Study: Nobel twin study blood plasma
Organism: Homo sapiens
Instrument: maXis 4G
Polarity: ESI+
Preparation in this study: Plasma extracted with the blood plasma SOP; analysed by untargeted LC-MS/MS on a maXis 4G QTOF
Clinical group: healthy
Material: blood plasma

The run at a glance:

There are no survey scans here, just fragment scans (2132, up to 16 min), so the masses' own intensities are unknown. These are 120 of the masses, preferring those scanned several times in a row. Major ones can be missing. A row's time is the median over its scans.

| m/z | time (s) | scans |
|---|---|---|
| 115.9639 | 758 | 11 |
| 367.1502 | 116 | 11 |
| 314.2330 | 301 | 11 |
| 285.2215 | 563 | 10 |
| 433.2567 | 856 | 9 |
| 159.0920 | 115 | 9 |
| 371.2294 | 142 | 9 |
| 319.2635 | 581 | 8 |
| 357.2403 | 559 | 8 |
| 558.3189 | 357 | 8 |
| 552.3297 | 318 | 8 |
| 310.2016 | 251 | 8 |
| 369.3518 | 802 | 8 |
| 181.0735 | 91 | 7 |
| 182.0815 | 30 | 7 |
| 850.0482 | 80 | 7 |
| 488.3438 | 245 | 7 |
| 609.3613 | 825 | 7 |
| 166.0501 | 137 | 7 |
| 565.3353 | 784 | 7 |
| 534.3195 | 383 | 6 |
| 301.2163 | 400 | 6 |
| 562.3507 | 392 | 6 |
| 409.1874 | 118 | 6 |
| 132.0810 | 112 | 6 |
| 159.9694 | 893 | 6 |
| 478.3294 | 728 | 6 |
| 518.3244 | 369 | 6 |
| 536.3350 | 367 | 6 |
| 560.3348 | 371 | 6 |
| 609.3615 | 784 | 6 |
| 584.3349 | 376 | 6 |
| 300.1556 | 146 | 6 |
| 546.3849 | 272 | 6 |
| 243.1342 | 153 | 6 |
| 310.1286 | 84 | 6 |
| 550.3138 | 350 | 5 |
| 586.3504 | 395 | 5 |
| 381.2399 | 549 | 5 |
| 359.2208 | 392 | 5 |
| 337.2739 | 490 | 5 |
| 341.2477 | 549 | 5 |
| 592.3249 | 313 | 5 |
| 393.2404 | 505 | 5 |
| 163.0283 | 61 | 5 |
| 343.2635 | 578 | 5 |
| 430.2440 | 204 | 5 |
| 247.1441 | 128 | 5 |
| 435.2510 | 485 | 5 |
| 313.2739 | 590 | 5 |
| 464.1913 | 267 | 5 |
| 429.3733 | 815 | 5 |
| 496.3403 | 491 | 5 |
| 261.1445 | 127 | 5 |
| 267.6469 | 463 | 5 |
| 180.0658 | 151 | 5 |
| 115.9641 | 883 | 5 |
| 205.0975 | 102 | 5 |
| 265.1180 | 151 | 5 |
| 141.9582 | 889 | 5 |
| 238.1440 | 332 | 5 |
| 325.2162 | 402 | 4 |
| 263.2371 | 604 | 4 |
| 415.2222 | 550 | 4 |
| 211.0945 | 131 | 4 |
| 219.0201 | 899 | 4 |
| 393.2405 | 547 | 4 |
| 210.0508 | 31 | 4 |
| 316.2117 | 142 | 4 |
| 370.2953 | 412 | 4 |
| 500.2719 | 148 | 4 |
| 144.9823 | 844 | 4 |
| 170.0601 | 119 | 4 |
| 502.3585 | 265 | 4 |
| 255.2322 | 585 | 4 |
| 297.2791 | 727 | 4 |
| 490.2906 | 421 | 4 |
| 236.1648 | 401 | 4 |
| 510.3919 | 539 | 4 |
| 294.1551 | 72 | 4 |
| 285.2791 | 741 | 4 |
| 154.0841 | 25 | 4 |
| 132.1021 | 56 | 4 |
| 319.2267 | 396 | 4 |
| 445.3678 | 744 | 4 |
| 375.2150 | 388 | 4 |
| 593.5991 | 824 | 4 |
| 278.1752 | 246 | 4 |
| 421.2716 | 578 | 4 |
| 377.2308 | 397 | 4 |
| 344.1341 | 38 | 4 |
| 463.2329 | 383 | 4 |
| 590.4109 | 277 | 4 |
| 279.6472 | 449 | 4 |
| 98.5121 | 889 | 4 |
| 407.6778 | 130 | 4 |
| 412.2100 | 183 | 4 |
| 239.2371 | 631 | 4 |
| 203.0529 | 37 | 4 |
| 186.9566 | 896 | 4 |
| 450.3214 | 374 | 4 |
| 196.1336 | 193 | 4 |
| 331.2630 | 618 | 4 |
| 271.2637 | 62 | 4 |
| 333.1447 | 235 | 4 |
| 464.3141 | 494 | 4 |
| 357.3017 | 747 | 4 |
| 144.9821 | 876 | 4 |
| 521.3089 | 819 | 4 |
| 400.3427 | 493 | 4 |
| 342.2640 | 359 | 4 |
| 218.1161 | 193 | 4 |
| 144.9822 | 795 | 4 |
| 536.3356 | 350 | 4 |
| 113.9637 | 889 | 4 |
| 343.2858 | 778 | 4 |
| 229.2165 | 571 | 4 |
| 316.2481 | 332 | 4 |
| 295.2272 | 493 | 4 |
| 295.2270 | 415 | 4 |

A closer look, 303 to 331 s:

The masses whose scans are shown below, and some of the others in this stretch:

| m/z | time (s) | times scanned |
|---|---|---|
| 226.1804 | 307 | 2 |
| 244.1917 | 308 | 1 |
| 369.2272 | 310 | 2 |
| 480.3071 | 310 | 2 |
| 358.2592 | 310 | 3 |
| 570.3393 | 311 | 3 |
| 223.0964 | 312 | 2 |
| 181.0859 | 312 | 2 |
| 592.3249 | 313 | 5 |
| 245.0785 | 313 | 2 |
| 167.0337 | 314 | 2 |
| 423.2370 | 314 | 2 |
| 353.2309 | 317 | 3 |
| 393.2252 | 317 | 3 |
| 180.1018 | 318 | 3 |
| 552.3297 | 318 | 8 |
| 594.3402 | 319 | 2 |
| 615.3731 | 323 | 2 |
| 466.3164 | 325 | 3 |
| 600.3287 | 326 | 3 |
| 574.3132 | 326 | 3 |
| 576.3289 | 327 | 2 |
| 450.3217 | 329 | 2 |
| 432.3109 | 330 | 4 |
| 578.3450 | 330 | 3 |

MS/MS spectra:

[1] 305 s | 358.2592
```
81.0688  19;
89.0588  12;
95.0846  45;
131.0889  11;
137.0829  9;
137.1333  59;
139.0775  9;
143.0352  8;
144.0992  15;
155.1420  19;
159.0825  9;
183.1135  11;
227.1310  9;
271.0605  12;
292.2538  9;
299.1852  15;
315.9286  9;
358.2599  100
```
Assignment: Ion formula probably C19H36NO5+. This scan alone may not settle the call.

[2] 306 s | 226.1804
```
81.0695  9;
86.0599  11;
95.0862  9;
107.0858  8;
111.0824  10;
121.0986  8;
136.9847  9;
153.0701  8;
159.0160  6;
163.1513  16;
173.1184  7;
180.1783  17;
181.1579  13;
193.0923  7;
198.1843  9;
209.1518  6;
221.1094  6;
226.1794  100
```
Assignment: The ion is C13H24NO2+.

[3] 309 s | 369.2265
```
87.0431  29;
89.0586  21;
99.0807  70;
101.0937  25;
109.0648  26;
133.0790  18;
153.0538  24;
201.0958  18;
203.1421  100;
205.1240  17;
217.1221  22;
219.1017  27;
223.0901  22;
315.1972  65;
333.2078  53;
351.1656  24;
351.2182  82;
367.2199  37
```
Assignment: Ion formula probably C20H33O6+.

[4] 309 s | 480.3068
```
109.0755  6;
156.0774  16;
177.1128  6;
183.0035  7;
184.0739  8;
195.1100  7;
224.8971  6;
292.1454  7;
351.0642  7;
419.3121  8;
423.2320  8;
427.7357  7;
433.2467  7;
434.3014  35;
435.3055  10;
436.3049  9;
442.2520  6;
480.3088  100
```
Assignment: Ion formula probably C25H42N3O6+.

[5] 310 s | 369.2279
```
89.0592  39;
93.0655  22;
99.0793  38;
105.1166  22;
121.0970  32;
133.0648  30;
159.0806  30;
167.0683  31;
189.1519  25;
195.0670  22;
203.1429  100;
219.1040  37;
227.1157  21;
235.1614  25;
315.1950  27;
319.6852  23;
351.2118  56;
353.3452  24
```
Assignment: The ion is C20H33O6+. This scan alone may not settle the call. Much of the strong signal is not assigned to this ion.

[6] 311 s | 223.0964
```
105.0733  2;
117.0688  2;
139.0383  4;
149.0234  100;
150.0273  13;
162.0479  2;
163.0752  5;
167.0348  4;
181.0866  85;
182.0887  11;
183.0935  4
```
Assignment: The ion is C12H15O4+. (p = 1.00).
Annotated peaks:
- 181.0866: C10H13O3+ (loss of C2H2O)
- 167.0348: C8H7O4+ (loss of C4H8)
- 163.0752: C10H11O2+ (loss of C2H4O2)
- 149.0234: C8H5O3+ (loss of C4H10O)

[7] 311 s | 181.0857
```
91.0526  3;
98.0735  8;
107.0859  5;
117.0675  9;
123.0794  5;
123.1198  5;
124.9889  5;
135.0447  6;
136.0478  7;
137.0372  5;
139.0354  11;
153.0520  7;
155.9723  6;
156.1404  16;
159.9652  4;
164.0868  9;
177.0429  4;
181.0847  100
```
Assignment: The ion is C10H13O3+. This scan alone may not settle the call.

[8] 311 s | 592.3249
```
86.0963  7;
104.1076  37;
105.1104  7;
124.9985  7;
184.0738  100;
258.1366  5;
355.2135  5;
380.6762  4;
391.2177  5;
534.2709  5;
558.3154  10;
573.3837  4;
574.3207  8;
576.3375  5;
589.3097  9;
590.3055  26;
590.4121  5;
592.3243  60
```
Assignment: Ion C28H51NO10P+, likely [M+H]+ of C28H50NO10P; structure open. (p = 0.82).
Annotated peaks:
- 592.3243: C28H51NO10P+ precursor
- 184.0738: C5H15NO4P+
- 104.1076: C5H14NO+
- 86.0963: C5H12N+
Candidates for C28H50NO10P [M+H]+, with the chance of each:
- 2-(prostaglandin H2)-glycero-3-phosphocholine, CCCCCC(O)C=CC1C2CC(OO2)C1CC=CCCCC(=O)OC(CO)COP(=O)([O-])OCC[N+](C)(C)C: 0.38
- 2-(prostaglandin E2)-glycero-3-phosphocholine, CCCCCC(O)C=CC1C(O)CC(=O)C1CC=CCCCC(=O)OC(CO)COP(=O)([O-])OCC[N+](C)(C)C: 0.37
- other: 0.25

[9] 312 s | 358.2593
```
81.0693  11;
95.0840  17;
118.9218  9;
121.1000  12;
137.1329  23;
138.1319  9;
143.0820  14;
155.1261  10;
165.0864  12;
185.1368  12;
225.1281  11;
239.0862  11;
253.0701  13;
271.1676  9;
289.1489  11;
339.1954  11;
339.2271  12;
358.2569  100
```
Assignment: Ion formula probably C19H36NO5+. This scan alone may not settle the call.

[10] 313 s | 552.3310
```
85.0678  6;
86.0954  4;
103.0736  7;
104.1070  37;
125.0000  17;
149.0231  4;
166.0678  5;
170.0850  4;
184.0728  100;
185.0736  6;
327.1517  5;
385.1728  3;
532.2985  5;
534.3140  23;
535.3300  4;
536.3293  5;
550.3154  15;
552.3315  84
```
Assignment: A weak lead: LPC 18:2;O2, C26H50NO9P, [M+H]+. (p = 0.70).
Annotated peaks:
- 552.3315: C26H51NO9P+ precursor
- 184.0728: C5H15NO4P+
- 125.0000: C2H6O4P+
- 104.1070: C5H14NO+

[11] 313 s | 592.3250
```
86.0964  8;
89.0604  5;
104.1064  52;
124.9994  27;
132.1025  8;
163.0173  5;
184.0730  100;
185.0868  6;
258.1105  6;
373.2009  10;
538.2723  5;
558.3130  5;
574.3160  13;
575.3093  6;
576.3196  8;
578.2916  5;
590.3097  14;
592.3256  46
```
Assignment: Ion C28H51NO10P+, likely [M+H]+ of C28H50NO10P; structure open. (p = 0.96).
Annotated peaks:
- 592.3256: C28H51NO10P+ precursor
- 574.3160: C28H49NO9P+ (loss of H2O)
- 258.1105: C8H21NO6P+
- 184.0730: C5H15NO4P+
- 132.1025: C6H14NO2+
- 124.9994: C2H6O4P+
- 104.1064: C5H14NO+
- 89.0604: C4H9O2+
- 86.0964: C5H12N+
Candidates for C28H50NO10P [M+H]+, with the chance of each:
- 2-(prostaglandin E2)-glycero-3-phosphocholine, CCCCCC(O)C=CC1C(O)CC(=O)C1CC=CCCCC(=O)OC(CO)COP(=O)([O-])OCC[N+](C)(C)C: 0.27
- 2-(prostaglandin H2)-glycero-3-phosphocholine, CCCCCC(O)C=CC1C2CC(OO2)C1CC=CCCCC(=O)OC(CO)COP(=O)([O-])OCC[N+](C)(C)C: 0.26
- other: 0.47

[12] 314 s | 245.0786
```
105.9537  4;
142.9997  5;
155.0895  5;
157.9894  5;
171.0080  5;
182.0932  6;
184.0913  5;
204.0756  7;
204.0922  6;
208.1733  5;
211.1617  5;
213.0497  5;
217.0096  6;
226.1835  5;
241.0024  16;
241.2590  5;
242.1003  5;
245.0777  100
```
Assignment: The ion is C12H14NaO4+. This ion alone may not settle the call.

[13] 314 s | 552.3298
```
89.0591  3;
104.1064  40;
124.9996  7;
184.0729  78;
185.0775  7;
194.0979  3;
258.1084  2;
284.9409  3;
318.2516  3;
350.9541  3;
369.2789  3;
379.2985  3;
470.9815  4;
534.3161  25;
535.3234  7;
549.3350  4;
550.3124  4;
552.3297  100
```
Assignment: Ion formula probably C26H51NO9P+. This scan alone may not settle the call. (p = 0.90).
Annotated peaks:
- 552.3297: C26H51NO9P+ precursor
- 184.0729: C5H15NO4P+
- 124.9996: C2H6O4P+
- 104.1064: C5H14NO+
- 89.0591: C4H9O2+

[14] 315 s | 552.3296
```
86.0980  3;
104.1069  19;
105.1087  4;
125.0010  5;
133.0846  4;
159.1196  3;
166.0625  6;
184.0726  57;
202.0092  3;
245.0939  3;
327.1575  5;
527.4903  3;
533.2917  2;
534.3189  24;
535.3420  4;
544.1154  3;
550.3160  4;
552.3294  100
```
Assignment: Ion formula probably C26H51NO9P+. (p = 0.88).
Annotated peaks:
- 552.3294: C26H51NO9P+ precursor
- 534.3189: C26H49NO8P+ (loss of H2O)
- 327.1575: C13H28O7P+
- 245.0939: C11H18O4P+
- 184.0726: C5H15NO4P+
- 166.0625: C5H13NO3P+
- 104.1069: C5H14NO+

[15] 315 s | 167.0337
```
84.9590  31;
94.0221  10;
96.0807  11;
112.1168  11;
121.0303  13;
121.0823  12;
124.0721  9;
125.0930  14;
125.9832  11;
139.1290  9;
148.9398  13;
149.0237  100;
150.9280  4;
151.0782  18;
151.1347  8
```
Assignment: Ion C8H7O4+, likely [M+H]+ of C8H6O4; structure open.

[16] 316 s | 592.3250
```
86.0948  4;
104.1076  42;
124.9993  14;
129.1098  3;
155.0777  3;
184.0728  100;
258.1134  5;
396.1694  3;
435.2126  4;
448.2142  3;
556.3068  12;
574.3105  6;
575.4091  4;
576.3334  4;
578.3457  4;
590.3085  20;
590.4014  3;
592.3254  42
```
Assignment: Ion C28H51NO10P+, likely [M+H]+ of C28H50NO10P; structure open. (p = 0.82).
Annotated peaks:
- 592.3254: C28H51NO10P+ precursor
- 258.1134: C15H16NO3+
- 184.0728: C5H15NO4P+
- 124.9993: C2H6O4P+
- 104.1076: C5H14NO+

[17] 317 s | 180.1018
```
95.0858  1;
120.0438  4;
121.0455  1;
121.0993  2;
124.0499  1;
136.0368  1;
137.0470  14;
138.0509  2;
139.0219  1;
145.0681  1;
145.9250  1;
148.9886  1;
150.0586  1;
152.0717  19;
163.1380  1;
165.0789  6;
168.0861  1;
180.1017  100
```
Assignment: The ion is C10H14NO2+. This scan alone may not settle the call. (p = 0.98).
Annotated peaks:
- 180.1017: C10H14NO2+ precursor
- 165.0789: C9H11NO2+•
- 137.0470: C7H7NO2+•
- 120.0438: C7H6NO+ (loss of C3H8O)
- 95.0858: C7H11+ (loss of C3H3NO2)

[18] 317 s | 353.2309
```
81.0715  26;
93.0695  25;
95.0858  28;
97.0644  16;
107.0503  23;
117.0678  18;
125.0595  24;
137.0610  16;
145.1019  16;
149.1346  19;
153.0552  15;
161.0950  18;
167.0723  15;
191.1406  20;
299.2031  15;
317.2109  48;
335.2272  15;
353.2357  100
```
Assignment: Neutral losses: 2 H2O to 317.2109. Fragments with one fitting formula: 153.0552 C8H9O3+, 125.0595 C7H9O2+, 95.0858 C7H11+, 93.0695 C7H9+.

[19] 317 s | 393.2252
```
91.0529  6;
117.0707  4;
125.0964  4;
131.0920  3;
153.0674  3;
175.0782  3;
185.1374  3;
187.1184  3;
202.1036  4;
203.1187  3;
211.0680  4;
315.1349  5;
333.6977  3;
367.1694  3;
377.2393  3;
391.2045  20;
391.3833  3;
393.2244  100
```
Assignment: Fragments with one fitting formula: 125.0964 C8H13O+.

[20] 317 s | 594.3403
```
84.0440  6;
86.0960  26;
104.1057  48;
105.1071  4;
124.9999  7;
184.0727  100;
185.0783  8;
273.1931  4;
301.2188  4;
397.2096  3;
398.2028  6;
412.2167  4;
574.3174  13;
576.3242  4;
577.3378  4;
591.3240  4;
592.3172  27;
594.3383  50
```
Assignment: Ion formula probably C28H53NO10P+. (p = 0.80).
Annotated peaks:
- 594.3383: C28H53NO10P+ precursor
- 184.0727: C5H15NO4P+
- 124.9999: C2H6O4P+
- 86.0960: C5H12N+
- 84.0440: C4H6NO+

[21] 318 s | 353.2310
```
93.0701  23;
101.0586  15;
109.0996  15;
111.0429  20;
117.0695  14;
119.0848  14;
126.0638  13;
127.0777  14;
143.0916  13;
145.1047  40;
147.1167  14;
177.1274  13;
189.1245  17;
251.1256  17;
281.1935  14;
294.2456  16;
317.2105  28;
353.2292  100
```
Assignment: Neutral losses: 2 H2O to 317.2105. Fragments with one fitting formula: 147.1167 C11H15+, 117.0695 C9H9+, 93.0701 C7H9+.

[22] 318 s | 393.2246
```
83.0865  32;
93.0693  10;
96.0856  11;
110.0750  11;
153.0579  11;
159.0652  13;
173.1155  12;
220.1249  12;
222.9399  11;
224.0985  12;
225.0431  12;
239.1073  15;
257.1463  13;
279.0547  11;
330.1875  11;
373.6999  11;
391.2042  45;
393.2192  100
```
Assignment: Fragments with one fitting formula: 159.0652 C7H11O4+, 93.0693 C7H9+.

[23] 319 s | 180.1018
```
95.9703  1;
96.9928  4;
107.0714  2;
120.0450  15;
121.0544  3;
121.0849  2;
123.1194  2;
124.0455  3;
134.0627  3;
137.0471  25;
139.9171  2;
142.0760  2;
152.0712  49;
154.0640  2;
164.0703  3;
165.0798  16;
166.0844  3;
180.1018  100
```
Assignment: Tentatively ethyl 4-(methylamino)benzoate, CCOC(=O)c1ccc(NC)cc1 (C10H13NO2, [M+H]+). This scan alone may not settle the call. (p = 0.56).
Annotated peaks:
- 180.1018: C10H14NO2+ precursor
- 164.0703: C9H10NO2+ (loss of CH4)
- 152.0712: C8H10NO2+ (loss of C2H4)
- 137.0471: C7H7NO2+•
- 120.0450: C7H6NO+ (loss of C3H8O)
Candidates for C10H13NO2 [M+H]+, with the chance of each:
- ethyl 4-(methylamino)benzoate, CCOC(=O)c1ccc(NC)cc1: 0.56
- other: 0.44

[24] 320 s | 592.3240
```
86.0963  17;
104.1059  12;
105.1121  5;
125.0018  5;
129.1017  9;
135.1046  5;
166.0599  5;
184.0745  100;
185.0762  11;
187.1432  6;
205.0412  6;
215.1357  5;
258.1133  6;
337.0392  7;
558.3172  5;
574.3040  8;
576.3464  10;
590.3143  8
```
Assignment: The ion is C28H51NO10P+. This scan alone may not settle the call.

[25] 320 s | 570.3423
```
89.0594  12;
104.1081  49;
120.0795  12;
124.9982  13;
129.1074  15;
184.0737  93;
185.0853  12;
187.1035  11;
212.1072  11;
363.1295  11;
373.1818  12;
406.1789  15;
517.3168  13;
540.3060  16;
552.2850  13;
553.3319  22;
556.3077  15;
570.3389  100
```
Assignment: Fragments with one fitting formula: 89.0594 C4H9O2+.

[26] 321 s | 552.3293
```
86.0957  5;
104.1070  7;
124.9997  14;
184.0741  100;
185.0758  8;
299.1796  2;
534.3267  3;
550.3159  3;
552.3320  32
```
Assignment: A weak lead: LPC 18:2;O2, C26H50NO9P, [M+H]+. (p = 0.73).
Annotated peaks:
- 552.3320: C26H51NO9P+ precursor
- 184.0741: C5H15NO4P+
- 124.9997: C2H6O4P+
- 104.1070: C5H14NO+
- 86.0957: C5H12N+

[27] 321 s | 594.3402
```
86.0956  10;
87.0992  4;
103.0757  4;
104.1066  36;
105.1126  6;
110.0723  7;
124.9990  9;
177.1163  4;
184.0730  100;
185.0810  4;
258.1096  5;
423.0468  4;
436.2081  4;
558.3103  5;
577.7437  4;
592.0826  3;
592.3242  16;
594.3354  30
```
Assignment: The ion is C28H53NO10P+. (p = 0.94).
Annotated peaks:
- 594.3354: C28H53NO10P+ precursor
- 436.2081: C19H35NO8P+
- 258.1096: C8H21NO6P+
- 184.0730: C5H15NO4P+
- 124.9990: C2H6O4P+
- 104.1066: C5H14NO+
- 86.0956: C5H12N+

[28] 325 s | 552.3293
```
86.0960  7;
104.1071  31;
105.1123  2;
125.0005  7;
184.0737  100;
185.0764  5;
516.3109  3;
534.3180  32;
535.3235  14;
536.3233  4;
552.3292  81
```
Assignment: A weak lead: LPC 18:2;O2, C26H50NO9P, [M+H]+. (p = 0.74).
Annotated peaks:
- 552.3292: C26H51NO9P+ precursor
- 534.3180: C26H49NO8P+ (loss of H2O)
- 184.0737: C5H15NO4P+
- 125.0005: C2H6O4P+
- 104.1071: C5H14NO+
- 86.0960: C5H12N+

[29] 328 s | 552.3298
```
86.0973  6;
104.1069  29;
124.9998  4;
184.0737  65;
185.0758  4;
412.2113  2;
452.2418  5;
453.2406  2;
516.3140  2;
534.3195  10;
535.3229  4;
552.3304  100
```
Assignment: A weak lead: LPC 18:2;O2, C26H50NO9P, [M+H]+. (p = 0.89).
Annotated peaks:
- 552.3304: C26H51NO9P+ precursor
- 534.3195: C26H49NO8P+ (loss of H2O)
- 452.2418: C20H39NO8P+
- 184.0737: C5H15NO4P+
- 124.9998: C2H6O4P+
- 104.1069: C5H14NO+
- 86.0973: C5H12N+

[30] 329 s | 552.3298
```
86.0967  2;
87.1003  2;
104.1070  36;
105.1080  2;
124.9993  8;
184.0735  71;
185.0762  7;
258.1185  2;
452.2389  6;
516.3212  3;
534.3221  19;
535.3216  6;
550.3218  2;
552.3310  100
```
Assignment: A weak lead: LPC 18:2;O2, C26H50NO9P, [M+H]+. (p = 0.87).
Annotated peaks:
- 552.3310: C26H51NO9P+ precursor
- 184.0735: C5H15NO4P+
- 124.9993: C2H6O4P+
- 104.1070: C5H14NO+

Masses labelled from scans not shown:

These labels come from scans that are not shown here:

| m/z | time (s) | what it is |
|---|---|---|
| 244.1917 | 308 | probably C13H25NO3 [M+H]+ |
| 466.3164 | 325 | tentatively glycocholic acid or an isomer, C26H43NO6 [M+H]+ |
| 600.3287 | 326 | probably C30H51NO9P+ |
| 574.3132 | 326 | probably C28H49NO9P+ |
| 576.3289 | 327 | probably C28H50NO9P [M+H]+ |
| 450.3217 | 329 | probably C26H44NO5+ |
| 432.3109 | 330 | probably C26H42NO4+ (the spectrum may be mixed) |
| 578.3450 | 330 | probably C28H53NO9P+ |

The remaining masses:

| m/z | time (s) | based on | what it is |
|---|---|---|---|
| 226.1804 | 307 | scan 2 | probably C13H24NO2+ |
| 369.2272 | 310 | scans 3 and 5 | tentatively C20H33O6+ |
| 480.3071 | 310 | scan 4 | tentatively C25H42N3O6+ |
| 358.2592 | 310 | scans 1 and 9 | tentatively C19H36NO5+ |
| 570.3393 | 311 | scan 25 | unknown |
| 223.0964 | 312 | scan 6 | C12H15O4+ |
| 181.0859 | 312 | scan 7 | probably C10H13O3+ |
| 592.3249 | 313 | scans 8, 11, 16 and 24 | probably C28H50NO10P [M+H]+ |
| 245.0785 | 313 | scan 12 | probably C12H14NaO4+ |
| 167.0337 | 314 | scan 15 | probably C8H6O4 [M+H]+ |
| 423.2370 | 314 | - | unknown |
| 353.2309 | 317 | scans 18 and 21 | unknown |
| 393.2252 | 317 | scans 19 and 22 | unknown |
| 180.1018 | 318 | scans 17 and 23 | tentatively ethyl 4-(methylamino)benzoate, C10H13NO2 [M+H]+ |
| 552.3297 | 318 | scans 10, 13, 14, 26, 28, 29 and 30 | tentatively LPC 18:2;O2, C26H50NO9P [M+H]+ |
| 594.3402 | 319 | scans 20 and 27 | tentatively C28H53NO10P+ |
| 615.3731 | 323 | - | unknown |